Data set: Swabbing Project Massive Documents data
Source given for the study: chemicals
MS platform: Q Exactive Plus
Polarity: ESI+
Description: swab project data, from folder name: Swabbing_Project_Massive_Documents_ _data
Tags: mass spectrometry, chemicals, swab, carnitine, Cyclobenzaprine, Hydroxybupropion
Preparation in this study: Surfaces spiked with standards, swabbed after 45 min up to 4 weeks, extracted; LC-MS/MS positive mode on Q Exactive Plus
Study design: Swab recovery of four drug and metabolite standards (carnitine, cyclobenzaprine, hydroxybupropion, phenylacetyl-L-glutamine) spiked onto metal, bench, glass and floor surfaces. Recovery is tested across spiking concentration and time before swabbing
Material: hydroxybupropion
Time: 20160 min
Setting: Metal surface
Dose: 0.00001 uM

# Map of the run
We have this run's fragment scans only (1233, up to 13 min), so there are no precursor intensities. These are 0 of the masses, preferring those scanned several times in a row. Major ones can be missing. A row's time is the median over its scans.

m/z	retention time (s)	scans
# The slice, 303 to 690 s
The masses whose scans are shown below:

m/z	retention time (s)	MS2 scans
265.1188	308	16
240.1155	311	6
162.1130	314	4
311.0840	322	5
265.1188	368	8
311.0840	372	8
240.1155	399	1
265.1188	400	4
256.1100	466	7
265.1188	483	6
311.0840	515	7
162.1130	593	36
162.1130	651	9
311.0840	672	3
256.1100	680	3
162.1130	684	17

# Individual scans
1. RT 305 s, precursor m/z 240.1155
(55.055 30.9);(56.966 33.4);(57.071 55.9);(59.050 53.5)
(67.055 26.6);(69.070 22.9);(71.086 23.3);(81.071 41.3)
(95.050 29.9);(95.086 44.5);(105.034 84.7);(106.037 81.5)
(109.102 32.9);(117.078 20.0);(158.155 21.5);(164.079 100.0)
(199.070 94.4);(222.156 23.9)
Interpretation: Ion formula probably C13H19ClNO+.
Peaks:
m/z 109.102 C8H13+
m/z 105.034 C7H5O+
m/z 95.086 C7H11+
m/z 95.050 C6H7O+
m/z 81.071 C6H9+
m/z 71.086 C5H11+
m/z 69.070 C5H9+
m/z 67.055 C5H7+
m/z 59.050 C3H7O+
m/z 57.071 C4H9+
m/z 55.055 C4H7+

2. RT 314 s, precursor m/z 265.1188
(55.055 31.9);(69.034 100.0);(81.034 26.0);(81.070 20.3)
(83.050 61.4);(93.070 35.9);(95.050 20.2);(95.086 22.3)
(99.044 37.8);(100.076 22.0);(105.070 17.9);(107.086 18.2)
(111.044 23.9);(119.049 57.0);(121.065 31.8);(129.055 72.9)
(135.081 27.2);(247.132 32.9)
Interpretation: Ion formula probably C13H17N2O4+.
Peaks:
m/z 135.081 C9H11O+
m/z 129.055 C6H9O3+
m/z 121.065 C8H9O+
m/z 119.049 C8H7O+
m/z 111.044 C6H7O2+
m/z 107.086 C8H11+
m/z 105.070 C8H9+
m/z 100.076 C5H10NO+
m/z 99.044 C5H7O2+
m/z 95.086 C7H11+
m/z 95.050 C6H7O+
m/z 93.070 C7H9+
m/z 83.050 C5H7O+
m/z 81.070 C6H9+
m/z 81.034 C5H5O+
m/z 69.034 C4H5O+
m/z 55.055 C4H7+

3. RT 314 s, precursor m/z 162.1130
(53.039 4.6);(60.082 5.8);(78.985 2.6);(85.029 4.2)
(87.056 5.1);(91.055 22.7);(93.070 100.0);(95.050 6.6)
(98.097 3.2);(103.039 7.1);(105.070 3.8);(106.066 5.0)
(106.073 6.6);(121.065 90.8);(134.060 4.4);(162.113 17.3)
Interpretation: Composition C7H16NO3+; not identified further.

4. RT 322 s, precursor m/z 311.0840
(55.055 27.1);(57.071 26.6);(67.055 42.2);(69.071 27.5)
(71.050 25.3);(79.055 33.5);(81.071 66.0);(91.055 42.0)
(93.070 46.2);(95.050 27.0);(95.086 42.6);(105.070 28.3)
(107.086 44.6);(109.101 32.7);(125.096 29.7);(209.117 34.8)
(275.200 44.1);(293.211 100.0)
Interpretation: Low-mass fragments fit 109.101 C8H13+, 107.086 C8H11+, 105.070 C8H9+, 95.086 C7H11+, 93.070 C7H9+, 91.055 C7H7+, 81.071 C6H9+, 79.055 C6H7+, 71.050 C4H7O+, 69.071 C5H9+, 67.055 C5H7+, 57.071 C4H9+, 55.055 C4H7+.

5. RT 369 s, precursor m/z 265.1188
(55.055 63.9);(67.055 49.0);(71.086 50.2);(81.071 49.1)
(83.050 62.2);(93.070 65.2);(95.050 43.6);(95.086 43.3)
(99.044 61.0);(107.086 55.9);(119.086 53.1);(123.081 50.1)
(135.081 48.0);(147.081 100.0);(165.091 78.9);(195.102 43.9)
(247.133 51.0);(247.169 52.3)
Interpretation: Ion formula probably C13H17N2O4+.
Peaks:
m/z 195.102 C11H15O3+
m/z 165.091 C10H13O2+
m/z 147.081 C10H11O+
m/z 135.081 C9H11O+
m/z 123.081 C8H11O+
m/z 119.086 C9H11+
m/z 107.086 C8H11+
m/z 99.044 C5H7O2+
m/z 95.086 C7H11+
m/z 95.050 C6H7O+
m/z 93.070 C7H9+
m/z 83.050 C5H7O+
m/z 81.071 C6H9+
m/z 71.086 C5H11+
m/z 67.055 C5H7+
m/z 55.055 C4H7+

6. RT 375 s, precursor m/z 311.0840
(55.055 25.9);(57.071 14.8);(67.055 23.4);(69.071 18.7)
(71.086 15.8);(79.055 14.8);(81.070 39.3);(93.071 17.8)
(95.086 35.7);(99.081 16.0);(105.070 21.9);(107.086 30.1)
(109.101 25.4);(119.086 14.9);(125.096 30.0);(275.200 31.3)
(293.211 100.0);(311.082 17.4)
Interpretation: Low-mass fragments fit 119.086 C9H11+, 109.101 C8H13+, 107.086 C8H11+, 105.070 C8H9+, 95.086 C7H11+, 93.071 C7H9+, 81.070 C6H9+, 79.055 C6H7+, 71.086 C5H11+, 69.071 C5H9+, 67.055 C5H7+, 57.071 C4H9+, 55.055 C4H7+.

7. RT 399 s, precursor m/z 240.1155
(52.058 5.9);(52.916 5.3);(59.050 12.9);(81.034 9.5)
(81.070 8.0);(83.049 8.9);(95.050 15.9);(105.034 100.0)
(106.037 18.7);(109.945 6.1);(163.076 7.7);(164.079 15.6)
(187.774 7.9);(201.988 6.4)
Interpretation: Ion formula probably C13H19ClNO+.
Peaks:
m/z 105.034 C7H5O+
m/z 95.050 C6H7O+
m/z 83.049 C5H7O+
m/z 81.070 C6H9+
m/z 81.034 C5H5O+
m/z 59.050 C3H7O+

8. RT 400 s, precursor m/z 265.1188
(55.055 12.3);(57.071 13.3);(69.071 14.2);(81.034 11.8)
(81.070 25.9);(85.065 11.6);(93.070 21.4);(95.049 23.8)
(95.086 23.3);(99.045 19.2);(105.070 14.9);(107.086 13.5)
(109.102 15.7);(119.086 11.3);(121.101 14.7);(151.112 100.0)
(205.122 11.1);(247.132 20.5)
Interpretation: Composition C13H17N2O4+; not identified further. A better scan would help confirm this.
Peaks:
m/z 151.112 C10H15O+
m/z 121.101 C9H13+
m/z 119.086 C9H11+
m/z 109.102 C8H13+
m/z 107.086 C8H11+
m/z 105.070 C8H9+
m/z 99.045 C5H7O2+
m/z 95.086 C7H11+
m/z 95.049 C6H7O+
m/z 93.070 C7H9+
m/z 85.065 C5H9O+
m/z 81.070 C6H9+
m/z 81.034 C5H5O+
m/z 69.071 C5H9+
m/z 57.071 C4H9+
m/z 55.055 C4H7+

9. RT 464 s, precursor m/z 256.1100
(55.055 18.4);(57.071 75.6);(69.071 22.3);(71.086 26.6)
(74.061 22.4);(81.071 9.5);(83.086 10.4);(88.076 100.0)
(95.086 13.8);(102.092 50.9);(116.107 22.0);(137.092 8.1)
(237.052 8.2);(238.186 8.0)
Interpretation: Ion formula probably C13H19ClNO2+. A better scan would help confirm this.
Peaks:
m/z 116.107 C6H14NO+
m/z 102.092 C5H12NO+
m/z 95.086 C7H11+
m/z 88.076 C4H10NO+
m/z 83.086 C6H11+
m/z 81.071 C6H9+
m/z 74.061 C3H8NO+
m/z 71.086 C5H11+
m/z 69.071 C5H9+
m/z 57.071 C4H9+
m/z 55.055 C4H7+

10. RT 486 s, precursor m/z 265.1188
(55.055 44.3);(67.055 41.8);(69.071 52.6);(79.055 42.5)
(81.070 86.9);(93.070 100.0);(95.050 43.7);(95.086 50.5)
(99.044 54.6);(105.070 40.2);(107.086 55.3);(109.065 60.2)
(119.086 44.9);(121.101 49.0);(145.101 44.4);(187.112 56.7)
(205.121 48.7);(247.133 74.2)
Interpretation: [M+H]+ of C13H16N2O4, probably Phenylacetylglutamine, NC(=O)CCC(NC(=O)Cc1ccccc1)C(=O)O. Class: Carboxylic acids and derivatives. A better scan would help confirm this.
Ranked candidates for C13H16N2O4 [M+H]+:
Phenylacetylglutamine, NC(=O)CCC(NC(=O)Cc1ccccc1)C(=O)O 75%
other 25%
Peaks:
m/z 145.101 C11H13+
m/z 121.101 C9H13+
m/z 119.086 C9H11+
m/z 109.065 C7H9O+
m/z 107.086 C8H11+
m/z 105.070 C8H9+
m/z 99.044 C5H7O2+
m/z 95.086 C7H11+
m/z 95.050 C6H7O+
m/z 93.070 C7H9+ (*Cc1ccccc1)
m/z 81.070 C6H9+
m/z 79.055 C6H7+ (*c1ccccc1)
m/z 69.071 C5H9+
m/z 67.055 C5H7+
m/z 55.055 C4H7+

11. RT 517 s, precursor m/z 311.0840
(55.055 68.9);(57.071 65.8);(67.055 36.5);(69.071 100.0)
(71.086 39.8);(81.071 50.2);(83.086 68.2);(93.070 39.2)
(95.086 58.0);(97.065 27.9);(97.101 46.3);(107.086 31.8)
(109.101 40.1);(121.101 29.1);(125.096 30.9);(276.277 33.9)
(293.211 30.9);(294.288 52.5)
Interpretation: Low-mass fragments fit 109.101 C8H13+, 107.086 C8H11+, 97.101 C7H13+, 95.086 C7H11+, 93.070 C7H9+, 83.086 C6H11+, 81.071 C6H9+, 71.086 C5H11+, 69.071 C5H9+, 67.055 C5H7+, 57.071 C4H9+, 55.055 C4H7+.

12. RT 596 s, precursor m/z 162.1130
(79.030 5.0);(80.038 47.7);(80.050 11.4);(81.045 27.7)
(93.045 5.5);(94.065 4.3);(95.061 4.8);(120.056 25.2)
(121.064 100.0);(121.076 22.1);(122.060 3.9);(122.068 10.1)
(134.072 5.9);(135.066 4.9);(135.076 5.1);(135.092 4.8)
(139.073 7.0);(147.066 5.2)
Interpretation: Composition C7H16NO3+; not identified further. A better scan would help confirm this. Much of the strong signal is not assigned to this ion.

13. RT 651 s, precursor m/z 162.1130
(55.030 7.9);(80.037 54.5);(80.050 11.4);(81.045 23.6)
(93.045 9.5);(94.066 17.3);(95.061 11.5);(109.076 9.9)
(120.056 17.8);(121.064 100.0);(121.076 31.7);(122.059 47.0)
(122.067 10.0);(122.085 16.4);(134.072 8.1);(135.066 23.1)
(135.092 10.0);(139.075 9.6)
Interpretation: Composition C7H16NO3+; not identified further. A better scan would help confirm this. Much of the strong signal is not assigned to this ion.

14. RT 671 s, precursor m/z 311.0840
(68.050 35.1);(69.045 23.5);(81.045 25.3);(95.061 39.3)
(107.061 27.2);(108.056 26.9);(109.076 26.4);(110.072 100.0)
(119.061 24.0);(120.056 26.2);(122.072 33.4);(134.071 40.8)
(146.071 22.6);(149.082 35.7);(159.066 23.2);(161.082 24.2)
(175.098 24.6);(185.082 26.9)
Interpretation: Low-mass fragments fit 109.076 C6H9N2+, 95.061 C5H7N2+, 81.045 C4H5N2+, 69.045 C3H5N2+, 68.050 C4H6N+.

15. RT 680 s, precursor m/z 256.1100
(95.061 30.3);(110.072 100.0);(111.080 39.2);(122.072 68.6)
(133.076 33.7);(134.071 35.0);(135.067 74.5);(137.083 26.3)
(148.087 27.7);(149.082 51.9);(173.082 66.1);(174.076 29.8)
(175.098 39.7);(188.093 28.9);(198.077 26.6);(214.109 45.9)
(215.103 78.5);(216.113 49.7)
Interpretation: Low-mass fragments fit 133.076 C8H9N2+, 95.061 C5H7N2+.

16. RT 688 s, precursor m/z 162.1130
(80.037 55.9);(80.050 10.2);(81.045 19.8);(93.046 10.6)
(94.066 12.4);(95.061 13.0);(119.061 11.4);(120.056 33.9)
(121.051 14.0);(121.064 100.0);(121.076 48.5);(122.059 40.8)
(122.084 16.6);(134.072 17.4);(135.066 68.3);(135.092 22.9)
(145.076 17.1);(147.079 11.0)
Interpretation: Ion formula probably C7H16NO3+. This spectrum alone may not be enough to confirm it.

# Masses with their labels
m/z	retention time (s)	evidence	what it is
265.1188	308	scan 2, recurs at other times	tentatively C13H17N2O4+ (perhaps background, or a peak's tail)
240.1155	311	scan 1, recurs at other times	tentatively C13H19ClNO+ (perhaps background, or a peak's tail)
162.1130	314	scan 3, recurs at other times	probably C7H16NO3+ (perhaps background, or a peak's tail)
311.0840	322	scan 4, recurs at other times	not assigned (perhaps background, or a peak's tail)
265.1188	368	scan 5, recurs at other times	tentatively C13H17N2O4+ (perhaps background, or a peak's tail)
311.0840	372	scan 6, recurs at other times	not assigned (perhaps background, or a peak's tail)
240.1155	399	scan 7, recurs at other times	tentatively C13H19ClNO+ (perhaps background, or a peak's tail)
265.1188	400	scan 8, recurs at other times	probably C13H17N2O4+ (perhaps background, or a peak's tail)
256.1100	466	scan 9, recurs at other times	tentatively C13H19ClNO2+ (perhaps background, or a peak's tail)
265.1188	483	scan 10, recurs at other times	likely Phenylacetylglutamine, C13H16N2O4 [M+H]+ (perhaps background, or a peak's tail)
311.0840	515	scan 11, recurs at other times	not assigned (perhaps background, or a peak's tail)
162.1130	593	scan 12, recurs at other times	probably C7H16NO3+ (the spectrum may be mixed) (perhaps background, or a peak's tail)
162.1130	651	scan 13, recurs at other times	probably C7H16NO3+ (the spectrum may be mixed) (perhaps background, or a peak's tail)
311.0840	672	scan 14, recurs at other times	not assigned (perhaps background, or a peak's tail)
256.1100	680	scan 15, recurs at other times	not assigned (perhaps background, or a peak's tail)
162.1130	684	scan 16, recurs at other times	tentatively C7H16NO3+ (perhaps background, or a peak's tail)